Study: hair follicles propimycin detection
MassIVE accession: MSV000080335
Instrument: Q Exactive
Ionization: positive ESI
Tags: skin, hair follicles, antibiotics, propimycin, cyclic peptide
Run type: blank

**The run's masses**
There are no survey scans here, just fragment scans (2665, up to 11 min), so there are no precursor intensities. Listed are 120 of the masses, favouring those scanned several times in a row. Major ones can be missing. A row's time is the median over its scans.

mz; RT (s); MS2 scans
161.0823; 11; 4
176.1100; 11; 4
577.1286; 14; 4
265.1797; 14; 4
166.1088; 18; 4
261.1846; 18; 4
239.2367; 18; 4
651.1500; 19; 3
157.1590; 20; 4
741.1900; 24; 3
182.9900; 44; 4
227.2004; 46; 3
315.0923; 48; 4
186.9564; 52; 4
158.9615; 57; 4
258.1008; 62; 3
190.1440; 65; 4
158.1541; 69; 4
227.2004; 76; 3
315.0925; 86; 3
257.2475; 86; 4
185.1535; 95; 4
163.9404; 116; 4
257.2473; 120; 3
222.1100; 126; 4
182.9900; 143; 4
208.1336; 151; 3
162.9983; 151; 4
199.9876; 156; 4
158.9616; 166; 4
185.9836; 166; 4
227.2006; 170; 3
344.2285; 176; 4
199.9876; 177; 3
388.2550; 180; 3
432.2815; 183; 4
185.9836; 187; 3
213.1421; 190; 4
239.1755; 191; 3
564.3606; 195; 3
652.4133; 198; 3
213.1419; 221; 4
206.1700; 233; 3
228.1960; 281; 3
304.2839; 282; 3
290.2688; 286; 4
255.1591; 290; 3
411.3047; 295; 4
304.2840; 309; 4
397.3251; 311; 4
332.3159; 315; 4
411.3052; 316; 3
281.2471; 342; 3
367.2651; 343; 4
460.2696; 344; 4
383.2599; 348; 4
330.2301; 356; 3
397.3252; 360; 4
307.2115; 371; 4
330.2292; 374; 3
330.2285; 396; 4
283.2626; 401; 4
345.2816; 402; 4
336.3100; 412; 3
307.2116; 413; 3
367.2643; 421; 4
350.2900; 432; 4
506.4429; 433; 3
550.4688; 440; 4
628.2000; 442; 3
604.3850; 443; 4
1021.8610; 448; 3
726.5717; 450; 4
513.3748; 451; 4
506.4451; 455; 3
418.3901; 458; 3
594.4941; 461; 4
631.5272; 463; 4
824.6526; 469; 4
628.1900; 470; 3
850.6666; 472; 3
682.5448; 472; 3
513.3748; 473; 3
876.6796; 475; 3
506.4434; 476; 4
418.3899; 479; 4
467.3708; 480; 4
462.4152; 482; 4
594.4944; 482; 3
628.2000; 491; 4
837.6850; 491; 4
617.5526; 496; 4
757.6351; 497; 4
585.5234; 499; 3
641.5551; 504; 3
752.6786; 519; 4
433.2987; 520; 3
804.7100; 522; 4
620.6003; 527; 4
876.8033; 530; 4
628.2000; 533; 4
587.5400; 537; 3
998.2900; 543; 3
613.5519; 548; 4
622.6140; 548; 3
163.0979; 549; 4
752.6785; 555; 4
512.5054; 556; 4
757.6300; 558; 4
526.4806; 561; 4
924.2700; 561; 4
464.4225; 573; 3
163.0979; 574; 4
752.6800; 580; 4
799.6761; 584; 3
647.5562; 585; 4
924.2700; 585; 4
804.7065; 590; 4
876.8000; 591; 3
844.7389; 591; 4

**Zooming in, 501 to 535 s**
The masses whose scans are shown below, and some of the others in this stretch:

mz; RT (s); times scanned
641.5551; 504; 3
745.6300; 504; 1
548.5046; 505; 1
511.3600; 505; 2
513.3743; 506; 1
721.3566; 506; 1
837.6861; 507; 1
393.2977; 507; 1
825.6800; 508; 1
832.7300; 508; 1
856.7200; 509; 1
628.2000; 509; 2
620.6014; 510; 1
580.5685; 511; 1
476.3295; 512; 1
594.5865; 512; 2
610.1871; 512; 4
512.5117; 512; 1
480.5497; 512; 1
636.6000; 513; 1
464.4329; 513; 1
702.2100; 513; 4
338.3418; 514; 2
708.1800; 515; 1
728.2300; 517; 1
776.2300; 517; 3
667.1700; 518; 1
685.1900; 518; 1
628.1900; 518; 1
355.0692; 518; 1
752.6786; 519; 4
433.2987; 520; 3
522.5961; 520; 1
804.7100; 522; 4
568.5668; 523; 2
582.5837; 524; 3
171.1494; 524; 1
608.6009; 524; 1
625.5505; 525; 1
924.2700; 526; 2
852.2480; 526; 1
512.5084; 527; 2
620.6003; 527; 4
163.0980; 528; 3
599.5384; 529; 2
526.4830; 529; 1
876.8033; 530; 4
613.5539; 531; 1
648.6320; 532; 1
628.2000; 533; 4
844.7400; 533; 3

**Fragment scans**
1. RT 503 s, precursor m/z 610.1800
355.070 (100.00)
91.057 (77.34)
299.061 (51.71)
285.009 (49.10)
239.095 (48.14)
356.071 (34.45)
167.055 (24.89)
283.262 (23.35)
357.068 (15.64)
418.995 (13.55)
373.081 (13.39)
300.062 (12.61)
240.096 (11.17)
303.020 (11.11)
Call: Likely siloxane background ion.

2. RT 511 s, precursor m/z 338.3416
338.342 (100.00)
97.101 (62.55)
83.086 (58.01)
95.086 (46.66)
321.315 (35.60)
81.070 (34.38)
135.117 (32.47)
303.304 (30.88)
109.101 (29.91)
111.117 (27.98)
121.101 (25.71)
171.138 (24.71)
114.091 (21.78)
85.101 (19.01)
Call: Composition C22H44NO+; not identified further.
Peaks: 81.070 C6H9+; 83.086 C6H11+; 85.101 C6H13+; 95.086 C7H11+; 97.101 C7H13+; 109.101 C8H13+; 111.117 C8H15+; 114.091 C6H12NO+; 121.101 C9H13+; 135.117 C10H15+; 303.304 C22H39+ (loss of H2O + NH3); 321.315 C22H41O+ (loss of NH3); 338.342 C22H44NO+ (precursor)

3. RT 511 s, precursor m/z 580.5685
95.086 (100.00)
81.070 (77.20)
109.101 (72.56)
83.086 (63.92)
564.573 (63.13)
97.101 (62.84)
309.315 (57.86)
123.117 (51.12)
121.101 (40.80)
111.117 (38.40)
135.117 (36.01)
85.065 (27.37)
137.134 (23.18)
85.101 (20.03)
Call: By mass alone: 111.117 C8H15+, 97.101 C7H13+, 85.101 C6H13+, 83.086 C6H11+. Ranked ion formulas (unconfirmed): C37H74NO3+, score 0.42.

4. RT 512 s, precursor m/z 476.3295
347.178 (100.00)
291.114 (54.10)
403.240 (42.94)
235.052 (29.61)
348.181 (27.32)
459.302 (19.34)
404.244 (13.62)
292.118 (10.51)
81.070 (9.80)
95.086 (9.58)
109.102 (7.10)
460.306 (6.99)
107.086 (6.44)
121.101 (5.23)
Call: Best ion formula, uncertain: C28H47NO3P+.
Ranked candidates for C28H43O3P [M+NH4]+: bis(2,4-ditert-butylphenyl) hydrogen phosphite, CC(C)(C)c1ccc(OP(O)Oc2ccc(C(C)(C)C)cc2C(C)(C)C)c(C(C)(C)C)c1, p=0.57; not listed, p=0.43
Peaks: 81.070 C6H9+; 95.086 C7H11+; 107.086 C8H11+; 109.102 C8H13+; 121.101 C9H13+; 291.114 C16H20O3P+ (loss of C12H27N); 347.178 C20H28O3P+ (loss of C8H19N); 403.240 C24H36O3P+ (loss of C4H11N); 459.302 C28H44O3P+ (loss of NH3)

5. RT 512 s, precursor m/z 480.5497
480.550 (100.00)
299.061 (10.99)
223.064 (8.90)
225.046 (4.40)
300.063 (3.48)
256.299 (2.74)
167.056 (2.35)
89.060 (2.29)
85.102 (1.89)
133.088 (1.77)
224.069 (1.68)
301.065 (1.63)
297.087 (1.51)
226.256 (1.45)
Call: Likely siloxane background ion.

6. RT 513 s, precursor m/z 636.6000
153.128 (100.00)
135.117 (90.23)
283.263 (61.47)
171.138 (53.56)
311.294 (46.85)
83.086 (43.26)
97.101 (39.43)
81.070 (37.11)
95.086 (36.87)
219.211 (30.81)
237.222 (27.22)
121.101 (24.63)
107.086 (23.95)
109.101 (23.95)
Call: By mass alone: 97.101 C7H13+, 83.086 C6H11+. Ranked ion formulas (unconfirmed): C40H78NO4+, score 0.17.

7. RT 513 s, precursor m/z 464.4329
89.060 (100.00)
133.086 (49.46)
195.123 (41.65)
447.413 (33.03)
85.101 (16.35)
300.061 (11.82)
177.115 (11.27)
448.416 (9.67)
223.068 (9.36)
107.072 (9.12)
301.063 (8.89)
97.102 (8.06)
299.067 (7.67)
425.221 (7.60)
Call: Tentatively 2-[2-[2-(2-octadecoxyethoxy)ethoxy]ethoxy]ethanol, CCCCCCCCCCCCCCCCCCOCCOCCOCCOCCO or a related isomer (C26H54O5, [M+NH4]+).
Peaks: 85.101 C6H13+; 97.102 C7H13+; 107.072 C4H11O3+; 195.123 C8H19O5+

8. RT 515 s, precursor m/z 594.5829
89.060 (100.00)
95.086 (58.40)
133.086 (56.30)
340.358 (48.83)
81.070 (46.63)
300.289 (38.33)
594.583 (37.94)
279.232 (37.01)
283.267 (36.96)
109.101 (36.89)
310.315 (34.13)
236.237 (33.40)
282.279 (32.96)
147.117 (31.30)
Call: Best ion formula, uncertain: C38H76NO3+. The call may need more than this one scan.
Peaks: 81.070 C6H9+; 95.086 C7H11+; 109.101 C8H13+; 147.117 C11H15+; 236.237 C16H30N+; 279.232 C18H31O2+; 282.279 C18H36NO+; 300.289 C18H38NO2+; 340.358 C22H46NO+; 594.583 C38H76NO3+ (precursor)

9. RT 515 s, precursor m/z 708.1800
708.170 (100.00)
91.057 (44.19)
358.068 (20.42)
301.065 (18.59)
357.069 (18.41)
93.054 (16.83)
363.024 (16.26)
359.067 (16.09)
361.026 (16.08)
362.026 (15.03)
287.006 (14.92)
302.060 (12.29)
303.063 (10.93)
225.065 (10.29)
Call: By mass alone: 93.054 C3H9O3+.

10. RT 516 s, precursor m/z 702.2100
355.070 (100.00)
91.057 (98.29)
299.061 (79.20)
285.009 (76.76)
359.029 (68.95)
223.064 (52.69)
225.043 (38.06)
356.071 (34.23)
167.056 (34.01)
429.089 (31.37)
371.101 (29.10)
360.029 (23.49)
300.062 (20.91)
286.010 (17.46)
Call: Likely siloxane background ion.

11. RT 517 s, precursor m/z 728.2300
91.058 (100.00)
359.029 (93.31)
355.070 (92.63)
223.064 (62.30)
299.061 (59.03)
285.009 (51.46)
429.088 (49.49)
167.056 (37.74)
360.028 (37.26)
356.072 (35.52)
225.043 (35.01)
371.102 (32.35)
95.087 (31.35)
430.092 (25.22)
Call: Likely siloxane background ion.

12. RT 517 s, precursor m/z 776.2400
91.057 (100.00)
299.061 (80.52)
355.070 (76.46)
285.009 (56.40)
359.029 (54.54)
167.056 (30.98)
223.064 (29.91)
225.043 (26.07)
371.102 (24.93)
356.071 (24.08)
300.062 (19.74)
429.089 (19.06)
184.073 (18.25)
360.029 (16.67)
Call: Likely siloxane background ion.

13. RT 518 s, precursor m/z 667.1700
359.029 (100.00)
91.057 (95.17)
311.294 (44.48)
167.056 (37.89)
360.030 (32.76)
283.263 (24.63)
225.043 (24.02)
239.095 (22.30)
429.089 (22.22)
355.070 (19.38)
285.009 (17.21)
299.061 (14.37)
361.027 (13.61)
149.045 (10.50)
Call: Likely siloxane background ion.

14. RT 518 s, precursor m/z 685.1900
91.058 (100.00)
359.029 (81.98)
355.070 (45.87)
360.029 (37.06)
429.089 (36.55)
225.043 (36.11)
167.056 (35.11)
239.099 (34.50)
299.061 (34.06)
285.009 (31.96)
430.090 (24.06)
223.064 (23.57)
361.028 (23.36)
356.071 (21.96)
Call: No annotation.

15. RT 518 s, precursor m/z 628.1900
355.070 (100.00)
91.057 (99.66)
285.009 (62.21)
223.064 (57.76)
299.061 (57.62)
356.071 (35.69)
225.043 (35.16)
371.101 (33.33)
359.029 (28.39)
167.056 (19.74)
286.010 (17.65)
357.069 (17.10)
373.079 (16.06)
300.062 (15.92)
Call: Likely siloxane background ion.

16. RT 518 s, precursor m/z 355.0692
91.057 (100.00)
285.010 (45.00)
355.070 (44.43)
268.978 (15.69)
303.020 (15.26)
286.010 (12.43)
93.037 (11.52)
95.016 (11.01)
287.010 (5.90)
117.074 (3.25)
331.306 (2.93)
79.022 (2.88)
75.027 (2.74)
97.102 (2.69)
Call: Likely siloxane background ion.

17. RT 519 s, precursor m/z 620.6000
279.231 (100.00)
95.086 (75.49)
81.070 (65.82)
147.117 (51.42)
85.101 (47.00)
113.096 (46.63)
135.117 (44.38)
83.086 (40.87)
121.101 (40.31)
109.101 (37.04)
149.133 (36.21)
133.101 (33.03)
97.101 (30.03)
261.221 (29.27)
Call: Ranked ion formulas (unconfirmed): C40H78NO3+, score 0.82. Under C40H78NO3+: assigned product ions: 279.231 C18H31O2+, 261.221 C18H29O+, 149.133 C11H17+, 147.117 C11H15+, 135.117 C10H15+, 133.101 C10H13+, 121.101 C9H13+, 113.096 C7H13O+, 109.101 C8H13+, 97.101 C7H13+, 95.086 C7H11+, 85.101 C6H13+, 83.086 C6H11+, 81.070 C6H9+.

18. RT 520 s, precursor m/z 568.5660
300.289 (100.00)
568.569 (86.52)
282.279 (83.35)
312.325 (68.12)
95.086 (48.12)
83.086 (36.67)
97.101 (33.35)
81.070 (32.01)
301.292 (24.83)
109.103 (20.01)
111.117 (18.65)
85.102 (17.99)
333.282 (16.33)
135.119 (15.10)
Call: Ranked ion formulas (unconfirmed): C36H74NO3+, score 0.73. Top candidate: [M+H]+ of C36H73NO3. Under C36H74NO3+: fragment formulas: 312.325 C20H42NO+, 300.289 C18H38NO2+, 282.279 C18H36NO+, 135.119 C10H15+, 111.117 C8H15+, 109.103 C8H13+, 97.101 C7H13+, 95.086 C7H11+, 85.102 C6H13+, 83.086 C6H11+, 81.070 C6H9+.

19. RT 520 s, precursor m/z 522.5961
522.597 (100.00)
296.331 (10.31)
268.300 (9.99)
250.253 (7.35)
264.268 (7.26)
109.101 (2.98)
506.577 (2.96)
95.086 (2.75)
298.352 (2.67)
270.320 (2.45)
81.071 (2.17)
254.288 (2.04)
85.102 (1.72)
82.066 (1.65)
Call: Composition C36H76N+; not identified further.

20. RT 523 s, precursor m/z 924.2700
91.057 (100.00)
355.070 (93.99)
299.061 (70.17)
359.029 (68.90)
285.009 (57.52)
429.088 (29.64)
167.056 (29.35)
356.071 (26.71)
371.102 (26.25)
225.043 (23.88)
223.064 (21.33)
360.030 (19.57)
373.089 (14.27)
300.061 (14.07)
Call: Likely siloxane background ion.

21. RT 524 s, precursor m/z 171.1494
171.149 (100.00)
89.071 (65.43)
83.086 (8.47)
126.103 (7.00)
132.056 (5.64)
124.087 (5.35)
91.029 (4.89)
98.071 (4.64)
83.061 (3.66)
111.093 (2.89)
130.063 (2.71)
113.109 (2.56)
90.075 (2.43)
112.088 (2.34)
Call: Best ion formula, uncertain: C9H19N2O+.
Peaks: 83.061 C4H7N2+ (loss of C5H12O); 83.086 C6H11+ (loss of C3H8N2O); 89.071 C3H9N2O+ (loss of C6H10); 111.093 C6H11N2+ (loss of C3H8O); 171.149 C9H19N2O+ (precursor)

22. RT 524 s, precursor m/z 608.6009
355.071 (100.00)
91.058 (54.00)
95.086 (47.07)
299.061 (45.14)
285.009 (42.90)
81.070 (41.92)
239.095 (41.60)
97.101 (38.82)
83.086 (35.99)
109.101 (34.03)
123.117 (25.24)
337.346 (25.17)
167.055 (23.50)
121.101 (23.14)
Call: By mass alone: 97.101 C7H13+, 83.086 C6H11+.

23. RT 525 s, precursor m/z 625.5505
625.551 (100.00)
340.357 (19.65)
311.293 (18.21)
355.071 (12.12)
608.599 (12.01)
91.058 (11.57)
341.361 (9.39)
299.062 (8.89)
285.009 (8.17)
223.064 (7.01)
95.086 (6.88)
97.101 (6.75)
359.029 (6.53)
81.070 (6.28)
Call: By mass alone: 97.101 C7H13+.

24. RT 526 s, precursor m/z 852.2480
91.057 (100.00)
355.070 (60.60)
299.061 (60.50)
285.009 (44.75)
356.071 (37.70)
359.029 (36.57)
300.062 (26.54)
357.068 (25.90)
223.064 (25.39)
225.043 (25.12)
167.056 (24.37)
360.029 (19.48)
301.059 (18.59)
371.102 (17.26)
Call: Likely siloxane background ion.

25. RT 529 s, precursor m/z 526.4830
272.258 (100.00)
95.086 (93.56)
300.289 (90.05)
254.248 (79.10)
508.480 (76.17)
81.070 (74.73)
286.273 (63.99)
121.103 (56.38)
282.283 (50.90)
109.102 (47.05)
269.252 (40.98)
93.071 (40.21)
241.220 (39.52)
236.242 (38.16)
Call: Best ion formula, uncertain: C32H64NO4+. This scan alone may not settle the call.
Peaks: 81.070 C6H9+; 93.071 C7H9+; 95.086 C7H11+; 109.102 C8H13+; 121.103 C9H13+; 254.248 C16H32NO+; 272.258 C16H34NO2+; 286.273 C17H36NO2+; 300.289 C18H38NO2+

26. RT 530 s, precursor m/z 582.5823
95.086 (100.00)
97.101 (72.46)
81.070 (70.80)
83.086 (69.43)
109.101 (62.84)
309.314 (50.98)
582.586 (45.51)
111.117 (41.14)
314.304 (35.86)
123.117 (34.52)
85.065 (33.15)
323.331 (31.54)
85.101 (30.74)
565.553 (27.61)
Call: Best formula C37H75NO3 as [M+H]+; not identified further.
Peaks: 81.070 C6H9+; 83.086 C6H11+; 85.065 C5H9O+; 85.101 C6H13+; 95.086 C7H11+; 97.101 C7H13+; 109.101 C8H13+; 111.117 C8H15+; 123.117 C9H15+; 309.314 C21H41O+; 314.304 C19H40NO2+; 323.331 C22H43O+; 565.553 C37H73O3+ (loss of NH3); 582.586 C37H76NO3+ (precursor)

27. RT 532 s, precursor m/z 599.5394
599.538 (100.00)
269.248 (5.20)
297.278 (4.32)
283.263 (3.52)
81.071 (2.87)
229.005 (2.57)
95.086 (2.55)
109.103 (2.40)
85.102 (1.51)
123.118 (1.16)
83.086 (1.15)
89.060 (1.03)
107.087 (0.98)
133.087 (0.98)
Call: By mass alone: 123.118 C9H15+, 109.103 C8H13+, 107.087 C8H11+, 95.086 C7H11+, 89.060 C4H9O2+, 85.102 C6H13+, 83.086 C6H11+, 81.071 C6H9+.

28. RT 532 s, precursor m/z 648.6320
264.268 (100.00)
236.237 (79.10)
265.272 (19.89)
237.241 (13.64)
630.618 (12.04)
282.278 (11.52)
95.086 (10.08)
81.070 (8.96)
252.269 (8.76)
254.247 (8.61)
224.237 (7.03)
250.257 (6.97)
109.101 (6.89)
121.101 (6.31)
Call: Lipid: Cer 42:2;O2 (C42H81NO3, [M+H]+).
Peaks: 81.070 C6H9+; 95.086 C7H11+; 109.101 C8H13+; 121.101 C9H13+; 224.237 C15H30N+; 236.237 C16H30N+; 252.269 C17H34N+; 254.247 C16H32NO+; 264.268 C18H34N+; 282.278 C18H36NO+; 630.618 C42H80NO2+ (loss of H2O)

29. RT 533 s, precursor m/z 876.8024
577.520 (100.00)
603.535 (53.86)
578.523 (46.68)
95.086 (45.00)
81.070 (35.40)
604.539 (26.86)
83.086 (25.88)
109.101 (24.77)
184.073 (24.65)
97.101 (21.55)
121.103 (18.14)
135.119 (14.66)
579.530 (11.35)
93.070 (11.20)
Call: [M+NH4]+ of TG 52:2, C55H102O6 (rule-based lipid annotation).
Peaks: 81.070 C6H9+; 83.086 C6H11+; 93.070 C7H9+; 95.086 C7H11+; 97.101 C7H13+; 109.101 C8H13+; 121.103 C9H13+; 135.119 C10H15+; 577.520 C37H69O4+; 579.530 C37H71O4+; 603.535 C39H71O4+

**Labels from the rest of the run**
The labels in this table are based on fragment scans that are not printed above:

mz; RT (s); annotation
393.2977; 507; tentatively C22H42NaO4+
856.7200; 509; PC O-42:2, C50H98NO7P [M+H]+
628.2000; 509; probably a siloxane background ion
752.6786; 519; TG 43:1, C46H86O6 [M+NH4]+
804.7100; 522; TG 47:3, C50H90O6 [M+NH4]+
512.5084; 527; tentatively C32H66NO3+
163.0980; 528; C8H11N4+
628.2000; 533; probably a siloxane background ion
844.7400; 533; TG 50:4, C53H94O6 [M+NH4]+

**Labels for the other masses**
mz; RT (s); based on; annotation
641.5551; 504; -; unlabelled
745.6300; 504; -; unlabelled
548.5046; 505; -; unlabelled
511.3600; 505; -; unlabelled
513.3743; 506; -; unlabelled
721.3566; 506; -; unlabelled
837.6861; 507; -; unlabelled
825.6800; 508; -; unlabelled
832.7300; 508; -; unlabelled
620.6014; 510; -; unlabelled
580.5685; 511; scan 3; unlabelled
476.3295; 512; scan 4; tentatively C28H47NO3P+
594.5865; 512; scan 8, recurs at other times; tentatively C38H76NO3+ (perhaps background, or a peak's tail)
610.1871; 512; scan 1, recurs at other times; probably a siloxane background ion (perhaps background, or a peak's tail)
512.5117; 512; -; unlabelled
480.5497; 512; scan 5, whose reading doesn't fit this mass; unlabelled
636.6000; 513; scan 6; unlabelled
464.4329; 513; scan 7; tentatively 2-[2-[2-(2-octadecoxyethoxy)ethoxy]ethoxy]ethanol or an isomer, C26H54O5 [M+NH4]+, usually a lab contaminant
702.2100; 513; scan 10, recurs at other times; probably a siloxane background ion (perhaps background, or a peak's tail)
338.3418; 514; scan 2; C22H44NO+
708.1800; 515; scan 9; unlabelled
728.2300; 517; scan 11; probably a siloxane background ion
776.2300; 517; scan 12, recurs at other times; probably a siloxane background ion (perhaps background, or a peak's tail)
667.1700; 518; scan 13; probably a siloxane background ion
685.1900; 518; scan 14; unlabelled
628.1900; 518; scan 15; probably a siloxane background ion
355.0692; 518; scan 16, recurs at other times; probably a siloxane background ion (perhaps background, or a peak's tail)
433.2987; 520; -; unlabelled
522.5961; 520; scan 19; probably C36H76N+
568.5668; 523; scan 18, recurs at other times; unlabelled (perhaps background, or a peak's tail)
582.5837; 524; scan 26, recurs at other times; probably C37H75NO3 [M+H]+ (perhaps background, or a peak's tail)
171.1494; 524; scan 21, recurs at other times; tentatively C9H19N2O+ (perhaps background, or a peak's tail)
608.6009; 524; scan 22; unlabelled
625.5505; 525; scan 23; unlabelled
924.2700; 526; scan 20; probably a siloxane background ion
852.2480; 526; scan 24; probably a siloxane background ion
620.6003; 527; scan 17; unlabelled
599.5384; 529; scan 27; unlabelled
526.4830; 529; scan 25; tentatively C32H64NO4+
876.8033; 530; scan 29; TG 52:2, C55H102O6 [M+NH4]+
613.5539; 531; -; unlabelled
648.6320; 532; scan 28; Cer 42:2;O2, C42H81NO3 [M+H]+